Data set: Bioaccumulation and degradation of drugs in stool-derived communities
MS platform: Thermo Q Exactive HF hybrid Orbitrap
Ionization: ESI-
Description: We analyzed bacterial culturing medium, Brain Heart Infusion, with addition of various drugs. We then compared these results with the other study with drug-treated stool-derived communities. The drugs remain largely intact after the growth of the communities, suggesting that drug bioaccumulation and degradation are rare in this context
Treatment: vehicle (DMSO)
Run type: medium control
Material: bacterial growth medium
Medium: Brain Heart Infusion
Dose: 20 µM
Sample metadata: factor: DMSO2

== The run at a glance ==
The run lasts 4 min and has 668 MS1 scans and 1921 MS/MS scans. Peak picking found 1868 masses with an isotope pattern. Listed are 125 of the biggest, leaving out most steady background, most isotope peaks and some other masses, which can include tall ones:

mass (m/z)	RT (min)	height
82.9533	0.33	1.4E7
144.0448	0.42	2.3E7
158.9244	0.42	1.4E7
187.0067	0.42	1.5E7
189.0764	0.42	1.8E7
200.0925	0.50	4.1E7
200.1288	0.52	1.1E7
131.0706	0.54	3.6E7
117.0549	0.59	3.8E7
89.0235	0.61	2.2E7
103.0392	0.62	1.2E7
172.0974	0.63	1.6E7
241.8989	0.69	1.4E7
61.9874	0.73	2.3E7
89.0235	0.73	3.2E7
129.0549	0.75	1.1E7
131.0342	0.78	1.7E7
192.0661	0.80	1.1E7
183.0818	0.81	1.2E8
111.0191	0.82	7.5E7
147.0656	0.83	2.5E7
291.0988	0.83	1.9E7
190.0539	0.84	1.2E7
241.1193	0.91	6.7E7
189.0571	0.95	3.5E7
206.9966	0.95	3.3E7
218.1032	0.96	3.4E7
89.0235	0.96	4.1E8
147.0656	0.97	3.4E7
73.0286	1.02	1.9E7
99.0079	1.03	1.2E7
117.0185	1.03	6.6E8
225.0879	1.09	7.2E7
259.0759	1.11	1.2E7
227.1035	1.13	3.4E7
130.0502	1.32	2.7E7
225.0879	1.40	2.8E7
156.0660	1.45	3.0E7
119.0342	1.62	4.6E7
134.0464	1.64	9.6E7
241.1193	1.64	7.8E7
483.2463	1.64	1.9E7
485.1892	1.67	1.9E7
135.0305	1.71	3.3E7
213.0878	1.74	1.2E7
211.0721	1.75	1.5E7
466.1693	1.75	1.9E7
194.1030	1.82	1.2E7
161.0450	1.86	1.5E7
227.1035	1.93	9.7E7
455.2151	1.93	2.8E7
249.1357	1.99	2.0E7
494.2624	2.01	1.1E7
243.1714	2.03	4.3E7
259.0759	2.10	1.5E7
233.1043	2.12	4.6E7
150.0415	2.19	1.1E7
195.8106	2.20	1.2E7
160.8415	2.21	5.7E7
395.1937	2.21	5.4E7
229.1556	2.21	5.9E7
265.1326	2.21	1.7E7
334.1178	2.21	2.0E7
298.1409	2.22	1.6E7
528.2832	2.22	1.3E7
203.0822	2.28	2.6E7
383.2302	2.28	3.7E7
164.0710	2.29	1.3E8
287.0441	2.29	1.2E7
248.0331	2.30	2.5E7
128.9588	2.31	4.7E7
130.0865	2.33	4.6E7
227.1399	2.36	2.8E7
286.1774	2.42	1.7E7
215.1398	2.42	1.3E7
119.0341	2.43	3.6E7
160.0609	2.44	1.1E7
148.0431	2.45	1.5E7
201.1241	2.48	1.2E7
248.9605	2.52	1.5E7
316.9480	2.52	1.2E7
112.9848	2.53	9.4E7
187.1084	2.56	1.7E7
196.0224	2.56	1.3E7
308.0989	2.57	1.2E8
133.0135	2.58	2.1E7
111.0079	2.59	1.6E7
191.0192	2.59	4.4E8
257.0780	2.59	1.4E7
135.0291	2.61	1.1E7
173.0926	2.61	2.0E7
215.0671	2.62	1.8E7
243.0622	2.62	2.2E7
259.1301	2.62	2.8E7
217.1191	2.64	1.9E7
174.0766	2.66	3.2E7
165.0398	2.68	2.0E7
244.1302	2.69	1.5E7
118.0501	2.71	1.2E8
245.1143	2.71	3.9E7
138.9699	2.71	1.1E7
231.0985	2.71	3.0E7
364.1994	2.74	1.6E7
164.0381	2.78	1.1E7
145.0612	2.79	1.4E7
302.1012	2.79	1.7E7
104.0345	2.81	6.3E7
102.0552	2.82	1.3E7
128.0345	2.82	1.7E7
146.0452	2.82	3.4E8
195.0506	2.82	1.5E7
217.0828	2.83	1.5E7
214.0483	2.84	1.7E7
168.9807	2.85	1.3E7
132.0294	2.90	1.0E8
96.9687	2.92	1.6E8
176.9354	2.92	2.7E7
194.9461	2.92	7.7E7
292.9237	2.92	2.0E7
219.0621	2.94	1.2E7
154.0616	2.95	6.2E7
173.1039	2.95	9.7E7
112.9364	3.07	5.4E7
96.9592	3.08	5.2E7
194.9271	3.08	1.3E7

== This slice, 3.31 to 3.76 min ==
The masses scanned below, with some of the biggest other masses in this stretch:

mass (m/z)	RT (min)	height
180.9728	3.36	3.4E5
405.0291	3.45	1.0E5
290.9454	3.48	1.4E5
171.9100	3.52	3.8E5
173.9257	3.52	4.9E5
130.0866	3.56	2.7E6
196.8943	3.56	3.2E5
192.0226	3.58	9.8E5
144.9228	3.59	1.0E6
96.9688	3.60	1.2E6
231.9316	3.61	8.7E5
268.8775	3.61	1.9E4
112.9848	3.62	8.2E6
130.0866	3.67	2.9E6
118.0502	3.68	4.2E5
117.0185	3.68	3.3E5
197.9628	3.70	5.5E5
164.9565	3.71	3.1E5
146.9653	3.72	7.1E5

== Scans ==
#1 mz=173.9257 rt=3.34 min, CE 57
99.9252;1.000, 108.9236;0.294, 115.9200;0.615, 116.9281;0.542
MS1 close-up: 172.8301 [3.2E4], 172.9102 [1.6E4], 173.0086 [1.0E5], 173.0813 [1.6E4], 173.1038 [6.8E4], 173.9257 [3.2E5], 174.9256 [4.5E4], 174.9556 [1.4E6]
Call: Reads as metal adduct ion. (p = 0.86)

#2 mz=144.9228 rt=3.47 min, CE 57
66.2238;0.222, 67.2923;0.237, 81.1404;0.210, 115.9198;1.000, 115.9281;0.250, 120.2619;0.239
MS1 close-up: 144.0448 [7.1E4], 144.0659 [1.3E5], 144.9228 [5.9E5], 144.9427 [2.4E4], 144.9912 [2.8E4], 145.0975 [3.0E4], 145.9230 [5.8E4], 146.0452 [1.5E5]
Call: Probably not a sample metabolite as such: iron adduct ion, FeC2HO4-. This scan alone may not settle the call. (p = 0.91)

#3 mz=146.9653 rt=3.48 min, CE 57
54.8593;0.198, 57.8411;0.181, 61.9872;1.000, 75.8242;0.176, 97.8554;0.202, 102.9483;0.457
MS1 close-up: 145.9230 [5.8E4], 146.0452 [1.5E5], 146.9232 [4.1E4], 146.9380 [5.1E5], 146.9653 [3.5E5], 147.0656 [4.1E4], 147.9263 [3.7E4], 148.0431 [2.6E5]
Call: Reads as inorganic or metal-containing ion. This scan alone may not settle the call. (p = 0.78) The spectrum may be mixed.

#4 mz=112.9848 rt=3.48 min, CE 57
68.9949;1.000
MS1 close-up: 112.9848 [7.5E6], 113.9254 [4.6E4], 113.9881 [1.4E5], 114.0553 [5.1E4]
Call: [M-H]- of C2HF3O2; best candidate, uncertain: Trifluoroacetic acid, O=C(O)C(F)(F)F. This scan alone may not settle the call. (p = 0.55).
Possible structures for C2HF3O2 [M-H]- (probability):
- Trifluoroacetic acid, O=C(O)C(F)(F)F, p=0.55
- none of these, p=0.45
Annotated peaks:
- 68.9949 = CF3- loss of CO2

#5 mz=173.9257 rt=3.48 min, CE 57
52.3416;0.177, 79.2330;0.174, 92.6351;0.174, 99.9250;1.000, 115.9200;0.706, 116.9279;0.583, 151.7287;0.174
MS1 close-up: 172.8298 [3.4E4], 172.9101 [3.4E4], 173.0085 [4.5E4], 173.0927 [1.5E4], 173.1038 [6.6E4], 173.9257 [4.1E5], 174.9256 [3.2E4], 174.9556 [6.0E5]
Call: Reads as metal adduct ion. (p = 0.86)

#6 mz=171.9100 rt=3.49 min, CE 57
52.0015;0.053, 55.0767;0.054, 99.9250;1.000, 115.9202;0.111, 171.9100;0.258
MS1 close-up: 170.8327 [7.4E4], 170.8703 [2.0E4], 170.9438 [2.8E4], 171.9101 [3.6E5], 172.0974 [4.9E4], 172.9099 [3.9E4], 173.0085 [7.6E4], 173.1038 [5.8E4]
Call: Reads as inorganic or metal-containing ion. (p = 0.65)

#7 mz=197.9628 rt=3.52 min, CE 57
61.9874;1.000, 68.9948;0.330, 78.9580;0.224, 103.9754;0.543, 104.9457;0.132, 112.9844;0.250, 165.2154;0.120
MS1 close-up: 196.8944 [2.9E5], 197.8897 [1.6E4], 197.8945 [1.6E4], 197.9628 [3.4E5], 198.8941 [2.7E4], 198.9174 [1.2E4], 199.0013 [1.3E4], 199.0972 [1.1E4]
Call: Probably not a sample metabolite as such: salt cluster ion, C2NO5F3Na-. (p = 0.97)

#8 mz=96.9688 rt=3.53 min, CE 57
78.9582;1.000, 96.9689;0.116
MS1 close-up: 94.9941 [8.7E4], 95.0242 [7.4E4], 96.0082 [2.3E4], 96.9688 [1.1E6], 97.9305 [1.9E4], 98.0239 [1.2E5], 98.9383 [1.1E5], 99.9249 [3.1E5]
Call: Ion formula probably CH2ClO3-. This scan alone may not settle the call. (p = 0.79).
Annotated peaks:
- 78.9582 = CClO2- loss of H2O
- 96.9689 = CH2ClO3- (precursor)

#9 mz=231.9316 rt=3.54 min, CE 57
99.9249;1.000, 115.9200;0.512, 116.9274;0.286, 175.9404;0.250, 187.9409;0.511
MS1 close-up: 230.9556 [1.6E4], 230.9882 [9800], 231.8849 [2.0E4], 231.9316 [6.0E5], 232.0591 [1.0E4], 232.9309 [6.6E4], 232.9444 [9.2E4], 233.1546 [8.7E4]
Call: Reads as inorganic or metal-containing ion. (p = 0.80)

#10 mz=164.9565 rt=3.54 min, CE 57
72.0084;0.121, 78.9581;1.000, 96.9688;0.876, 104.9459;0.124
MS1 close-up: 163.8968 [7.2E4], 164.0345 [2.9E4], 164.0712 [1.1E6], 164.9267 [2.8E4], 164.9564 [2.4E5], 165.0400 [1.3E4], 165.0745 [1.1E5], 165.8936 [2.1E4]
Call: Ion formula probably C2H3ClNaO5-. This ion alone may not settle the call. (p = 0.63).
Annotated peaks:
- 78.9581 = CClO2- loss of CH3NaO3
- 96.9688 = CH2ClO3- loss of CHNaO2

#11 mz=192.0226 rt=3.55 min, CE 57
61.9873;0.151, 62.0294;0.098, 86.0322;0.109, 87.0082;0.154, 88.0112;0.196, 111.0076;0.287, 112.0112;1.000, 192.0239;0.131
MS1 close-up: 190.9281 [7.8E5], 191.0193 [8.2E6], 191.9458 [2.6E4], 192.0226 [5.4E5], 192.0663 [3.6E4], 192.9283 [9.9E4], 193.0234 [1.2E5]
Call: Ion formula C6H7O7-; adduct and structure open. What was isolated is the M+1 isotope of that ion.

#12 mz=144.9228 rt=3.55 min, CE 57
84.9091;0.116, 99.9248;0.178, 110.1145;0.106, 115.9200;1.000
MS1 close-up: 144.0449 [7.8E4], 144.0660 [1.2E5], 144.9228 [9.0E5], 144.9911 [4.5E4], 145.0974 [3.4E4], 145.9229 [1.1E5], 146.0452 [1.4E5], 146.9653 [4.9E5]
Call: Reads as inorganic or metal-containing ion. (p = 0.65)

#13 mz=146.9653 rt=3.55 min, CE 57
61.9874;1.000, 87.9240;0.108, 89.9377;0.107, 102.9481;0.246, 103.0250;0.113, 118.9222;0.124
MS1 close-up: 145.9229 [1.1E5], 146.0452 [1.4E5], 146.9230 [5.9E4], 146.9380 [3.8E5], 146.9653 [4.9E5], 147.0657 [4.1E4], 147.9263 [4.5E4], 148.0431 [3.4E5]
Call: Reads as inorganic or metal-containing ion. This scan alone may not settle the call. (p = 0.76) The spectrum may be mixed.

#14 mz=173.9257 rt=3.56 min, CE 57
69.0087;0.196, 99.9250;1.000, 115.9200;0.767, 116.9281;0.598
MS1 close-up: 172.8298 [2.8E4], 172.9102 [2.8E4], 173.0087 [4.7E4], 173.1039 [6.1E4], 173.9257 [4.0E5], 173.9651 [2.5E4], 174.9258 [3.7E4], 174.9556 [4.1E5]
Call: Reads as metal adduct ion. (p = 0.86)

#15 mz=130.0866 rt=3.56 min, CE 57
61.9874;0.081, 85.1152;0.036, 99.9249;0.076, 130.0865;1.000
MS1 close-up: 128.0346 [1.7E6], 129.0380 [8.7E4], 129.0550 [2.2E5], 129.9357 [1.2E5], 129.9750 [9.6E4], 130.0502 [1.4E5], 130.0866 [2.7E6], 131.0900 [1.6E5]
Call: Ion formula probably C6H12NO2-.

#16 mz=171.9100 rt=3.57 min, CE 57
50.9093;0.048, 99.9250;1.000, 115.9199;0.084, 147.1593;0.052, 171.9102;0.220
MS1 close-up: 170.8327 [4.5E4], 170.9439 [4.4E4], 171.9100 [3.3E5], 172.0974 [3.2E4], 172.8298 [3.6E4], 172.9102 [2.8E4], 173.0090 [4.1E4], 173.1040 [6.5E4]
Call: Reads as inorganic or metal-containing ion. (p = 0.65)

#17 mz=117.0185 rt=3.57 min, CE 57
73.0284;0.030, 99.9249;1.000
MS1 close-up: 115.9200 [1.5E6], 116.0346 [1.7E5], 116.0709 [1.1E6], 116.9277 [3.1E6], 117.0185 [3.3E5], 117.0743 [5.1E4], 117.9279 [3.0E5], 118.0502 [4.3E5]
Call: Ion formula C4H5O4-; adduct and structure open. The spectrum may be mixed.

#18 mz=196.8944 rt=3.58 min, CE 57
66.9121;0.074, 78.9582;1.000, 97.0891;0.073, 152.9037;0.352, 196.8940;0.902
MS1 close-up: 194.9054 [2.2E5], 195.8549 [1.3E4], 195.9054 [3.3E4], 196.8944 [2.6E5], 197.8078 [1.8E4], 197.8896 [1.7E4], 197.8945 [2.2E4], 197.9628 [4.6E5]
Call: Reads as inorganic or metal-containing ion. (p = 0.65)

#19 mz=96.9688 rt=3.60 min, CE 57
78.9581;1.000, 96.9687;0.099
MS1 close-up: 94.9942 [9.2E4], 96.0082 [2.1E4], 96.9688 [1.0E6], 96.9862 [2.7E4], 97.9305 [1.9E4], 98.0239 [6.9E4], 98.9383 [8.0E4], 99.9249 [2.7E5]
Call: Ion formula probably CH2ClO3-. This scan alone may not settle the call. (p = 0.79).
Annotated peaks:
- 78.9581 = CClO2- loss of H2O
- 96.9687 = CH2ClO3- (precursor)

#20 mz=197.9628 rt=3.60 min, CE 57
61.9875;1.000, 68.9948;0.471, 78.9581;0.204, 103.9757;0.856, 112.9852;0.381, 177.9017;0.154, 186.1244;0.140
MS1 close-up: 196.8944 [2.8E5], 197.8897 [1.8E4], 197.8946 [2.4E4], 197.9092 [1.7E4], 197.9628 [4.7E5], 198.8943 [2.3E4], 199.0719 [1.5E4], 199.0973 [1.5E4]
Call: Probably not a sample metabolite as such: salt cluster ion, C2NO5F3Na-. (p = 0.97)

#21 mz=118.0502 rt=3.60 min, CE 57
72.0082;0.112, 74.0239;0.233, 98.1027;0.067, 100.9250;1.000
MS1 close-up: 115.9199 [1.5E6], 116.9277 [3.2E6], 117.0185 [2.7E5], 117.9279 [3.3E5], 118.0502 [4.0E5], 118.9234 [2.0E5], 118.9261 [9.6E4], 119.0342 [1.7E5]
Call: Ion formula C4H8NO3-; adduct and structure open. The spectrum may be mixed.

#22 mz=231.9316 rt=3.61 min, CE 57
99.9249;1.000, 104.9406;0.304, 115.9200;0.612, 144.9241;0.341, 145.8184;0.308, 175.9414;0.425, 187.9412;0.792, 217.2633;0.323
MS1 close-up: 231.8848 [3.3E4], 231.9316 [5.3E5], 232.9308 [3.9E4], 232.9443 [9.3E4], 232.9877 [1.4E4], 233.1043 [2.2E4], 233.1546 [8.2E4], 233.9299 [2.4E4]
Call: Reads as inorganic or metal-containing ion. (p = 0.80)

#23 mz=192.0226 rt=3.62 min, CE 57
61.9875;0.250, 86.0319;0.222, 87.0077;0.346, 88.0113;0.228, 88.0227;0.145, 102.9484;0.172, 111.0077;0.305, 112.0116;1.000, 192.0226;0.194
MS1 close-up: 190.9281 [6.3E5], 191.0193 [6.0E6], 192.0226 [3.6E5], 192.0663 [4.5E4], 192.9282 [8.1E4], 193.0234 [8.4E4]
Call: Ion formula C6H7O7-; adduct and structure open. What was isolated is the M+1 isotope of that ion.

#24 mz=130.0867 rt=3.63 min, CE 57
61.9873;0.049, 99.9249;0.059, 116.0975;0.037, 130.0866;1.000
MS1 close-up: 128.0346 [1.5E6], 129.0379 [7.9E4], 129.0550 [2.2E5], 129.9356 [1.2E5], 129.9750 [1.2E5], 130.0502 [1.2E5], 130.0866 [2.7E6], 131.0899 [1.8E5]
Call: Ion formula probably C6H12NO2-.

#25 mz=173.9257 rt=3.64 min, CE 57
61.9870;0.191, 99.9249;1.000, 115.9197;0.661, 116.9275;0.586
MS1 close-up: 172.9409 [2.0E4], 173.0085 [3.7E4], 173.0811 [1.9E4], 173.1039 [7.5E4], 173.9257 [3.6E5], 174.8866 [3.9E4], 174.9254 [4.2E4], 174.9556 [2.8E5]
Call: Reads as metal adduct ion. (p = 0.86)

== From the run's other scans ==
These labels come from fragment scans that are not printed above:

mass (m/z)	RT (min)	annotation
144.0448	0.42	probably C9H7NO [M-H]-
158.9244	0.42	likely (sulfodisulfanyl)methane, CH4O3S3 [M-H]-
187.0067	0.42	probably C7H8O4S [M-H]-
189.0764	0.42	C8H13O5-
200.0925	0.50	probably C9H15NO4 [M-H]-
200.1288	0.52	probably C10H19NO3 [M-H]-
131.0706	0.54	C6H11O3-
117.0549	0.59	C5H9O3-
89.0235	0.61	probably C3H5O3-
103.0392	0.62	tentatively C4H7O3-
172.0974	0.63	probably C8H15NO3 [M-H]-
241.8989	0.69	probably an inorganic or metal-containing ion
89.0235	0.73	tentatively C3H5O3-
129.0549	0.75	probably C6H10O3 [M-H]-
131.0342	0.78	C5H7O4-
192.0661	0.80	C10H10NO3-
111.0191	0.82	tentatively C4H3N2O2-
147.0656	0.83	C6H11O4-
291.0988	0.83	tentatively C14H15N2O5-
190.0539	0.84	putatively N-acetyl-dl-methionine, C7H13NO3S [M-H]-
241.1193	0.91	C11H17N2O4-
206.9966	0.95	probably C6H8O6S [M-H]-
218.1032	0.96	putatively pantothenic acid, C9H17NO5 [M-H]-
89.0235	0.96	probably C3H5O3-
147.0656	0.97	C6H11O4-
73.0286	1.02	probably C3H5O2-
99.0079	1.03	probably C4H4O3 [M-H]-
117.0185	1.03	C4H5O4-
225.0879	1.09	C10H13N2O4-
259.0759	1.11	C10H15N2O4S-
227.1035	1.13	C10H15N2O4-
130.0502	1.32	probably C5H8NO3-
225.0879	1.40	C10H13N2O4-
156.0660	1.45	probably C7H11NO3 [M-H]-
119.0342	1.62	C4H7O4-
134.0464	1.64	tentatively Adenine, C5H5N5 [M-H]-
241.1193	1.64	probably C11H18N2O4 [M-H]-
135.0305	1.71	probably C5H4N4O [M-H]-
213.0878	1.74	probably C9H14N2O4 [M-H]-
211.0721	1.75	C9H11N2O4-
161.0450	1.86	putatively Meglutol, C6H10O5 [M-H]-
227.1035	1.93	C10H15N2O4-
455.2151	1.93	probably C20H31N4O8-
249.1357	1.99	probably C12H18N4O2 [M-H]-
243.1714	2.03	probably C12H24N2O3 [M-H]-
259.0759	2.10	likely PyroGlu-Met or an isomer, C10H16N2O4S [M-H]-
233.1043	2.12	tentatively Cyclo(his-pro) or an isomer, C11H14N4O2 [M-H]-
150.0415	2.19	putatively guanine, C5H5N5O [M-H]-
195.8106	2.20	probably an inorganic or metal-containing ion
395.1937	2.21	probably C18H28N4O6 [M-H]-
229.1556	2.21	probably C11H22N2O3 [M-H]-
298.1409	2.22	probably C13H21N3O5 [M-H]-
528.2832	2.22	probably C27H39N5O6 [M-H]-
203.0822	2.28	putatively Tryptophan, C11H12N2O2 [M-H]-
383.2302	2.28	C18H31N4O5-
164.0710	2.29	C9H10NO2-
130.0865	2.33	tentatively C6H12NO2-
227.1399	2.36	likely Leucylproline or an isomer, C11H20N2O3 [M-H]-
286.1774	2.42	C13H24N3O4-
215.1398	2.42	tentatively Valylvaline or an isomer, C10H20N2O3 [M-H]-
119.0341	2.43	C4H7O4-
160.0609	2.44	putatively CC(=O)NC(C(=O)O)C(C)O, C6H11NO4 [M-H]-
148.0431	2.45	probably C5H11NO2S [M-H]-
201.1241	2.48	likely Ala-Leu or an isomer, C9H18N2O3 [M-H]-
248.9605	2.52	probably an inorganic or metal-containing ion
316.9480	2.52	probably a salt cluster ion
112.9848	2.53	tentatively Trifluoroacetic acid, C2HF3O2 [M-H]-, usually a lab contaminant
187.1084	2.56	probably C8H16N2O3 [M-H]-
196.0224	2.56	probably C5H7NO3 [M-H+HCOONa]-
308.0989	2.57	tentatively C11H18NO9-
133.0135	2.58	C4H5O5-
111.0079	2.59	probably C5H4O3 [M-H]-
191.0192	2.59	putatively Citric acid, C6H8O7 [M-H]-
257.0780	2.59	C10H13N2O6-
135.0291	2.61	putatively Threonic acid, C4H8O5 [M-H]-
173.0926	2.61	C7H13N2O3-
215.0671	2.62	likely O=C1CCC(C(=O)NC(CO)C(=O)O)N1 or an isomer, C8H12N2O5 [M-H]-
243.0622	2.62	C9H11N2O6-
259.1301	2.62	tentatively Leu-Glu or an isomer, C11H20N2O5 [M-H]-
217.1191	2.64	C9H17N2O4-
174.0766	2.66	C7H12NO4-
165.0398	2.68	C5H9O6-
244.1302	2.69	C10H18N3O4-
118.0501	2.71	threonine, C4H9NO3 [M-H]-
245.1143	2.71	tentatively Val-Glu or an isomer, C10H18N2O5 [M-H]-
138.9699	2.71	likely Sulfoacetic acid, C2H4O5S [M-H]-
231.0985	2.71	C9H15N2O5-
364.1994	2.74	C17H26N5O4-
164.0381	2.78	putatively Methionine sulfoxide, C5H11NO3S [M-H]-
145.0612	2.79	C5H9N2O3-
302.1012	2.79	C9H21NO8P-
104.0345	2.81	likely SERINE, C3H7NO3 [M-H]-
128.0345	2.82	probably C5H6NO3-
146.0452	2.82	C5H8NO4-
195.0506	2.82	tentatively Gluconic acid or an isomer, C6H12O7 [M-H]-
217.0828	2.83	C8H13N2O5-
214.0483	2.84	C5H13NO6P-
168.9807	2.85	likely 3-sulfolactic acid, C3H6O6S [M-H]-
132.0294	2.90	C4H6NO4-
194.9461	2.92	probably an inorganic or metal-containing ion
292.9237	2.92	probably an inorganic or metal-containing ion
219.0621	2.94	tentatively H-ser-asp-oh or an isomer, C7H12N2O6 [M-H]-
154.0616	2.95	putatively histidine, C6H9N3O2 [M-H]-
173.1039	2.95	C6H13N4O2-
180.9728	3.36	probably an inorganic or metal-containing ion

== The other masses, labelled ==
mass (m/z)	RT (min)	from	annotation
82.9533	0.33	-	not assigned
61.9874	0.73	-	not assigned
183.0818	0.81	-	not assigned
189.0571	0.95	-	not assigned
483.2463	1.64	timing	probably [2M-H]- of the molecule that gives 241.1193 (C11H18N2O4)
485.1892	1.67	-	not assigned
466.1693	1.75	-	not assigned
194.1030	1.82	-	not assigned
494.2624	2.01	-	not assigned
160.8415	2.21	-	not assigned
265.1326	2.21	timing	probably [M+Cl]- of the molecule that gives 229.1556 (C11H22N2O3)
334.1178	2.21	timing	probably [M+Cl]- of the molecule that gives 298.1409 (C13H21N3O5)
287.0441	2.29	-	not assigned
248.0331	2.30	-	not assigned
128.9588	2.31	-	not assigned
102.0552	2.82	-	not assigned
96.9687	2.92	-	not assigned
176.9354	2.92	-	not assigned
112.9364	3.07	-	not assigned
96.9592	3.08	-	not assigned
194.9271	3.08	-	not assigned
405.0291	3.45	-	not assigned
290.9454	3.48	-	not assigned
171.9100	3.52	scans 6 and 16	probably an inorganic or metal-containing ion
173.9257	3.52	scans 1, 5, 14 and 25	probably a metal adduct ion
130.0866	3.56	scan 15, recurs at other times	tentatively C6H12NO2- (perhaps background, or a peak's tail)
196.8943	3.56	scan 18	probably an inorganic or metal-containing ion
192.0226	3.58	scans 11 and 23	perhaps an isotope peak of C6H7O7-
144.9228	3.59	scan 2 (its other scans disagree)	probably an iron adduct ion
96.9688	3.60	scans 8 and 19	tentatively CH2ClO3-
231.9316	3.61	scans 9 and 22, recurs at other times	probably an inorganic or metal-containing ion (perhaps background, or a peak's tail)
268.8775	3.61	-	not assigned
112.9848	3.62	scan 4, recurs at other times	tentatively Trifluoroacetic acid, C2HF3O2 [M-H]-, usually a lab contaminant (perhaps background, or a peak's tail)
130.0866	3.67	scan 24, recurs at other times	tentatively C6H12NO2- (perhaps background, or a peak's tail)
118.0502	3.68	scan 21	probably C4H8NO3- (the spectrum may be mixed)
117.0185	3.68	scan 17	probably C4H5O4- (the spectrum may be mixed)
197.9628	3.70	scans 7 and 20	probably a salt cluster ion
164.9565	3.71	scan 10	tentatively C2H3ClNaO5-
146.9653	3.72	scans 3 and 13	probably an inorganic or metal-containing ion

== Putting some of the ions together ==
- At 1.64 min, 2 masses probably come from one molecule, C11H18N2O4: 241.1193 [M-H]- and 483.2463 [2M-H]-.
- At 2.21 min, 2 masses probably come from one molecule, C11H22N2O3: 229.1556 [M-H]- and 265.1326 [M+Cl]-.
- At 2.22 min, 2 masses probably come from one molecule, C13H21N3O5: 298.1409 [M-H]- and 334.1178 [M+Cl]-.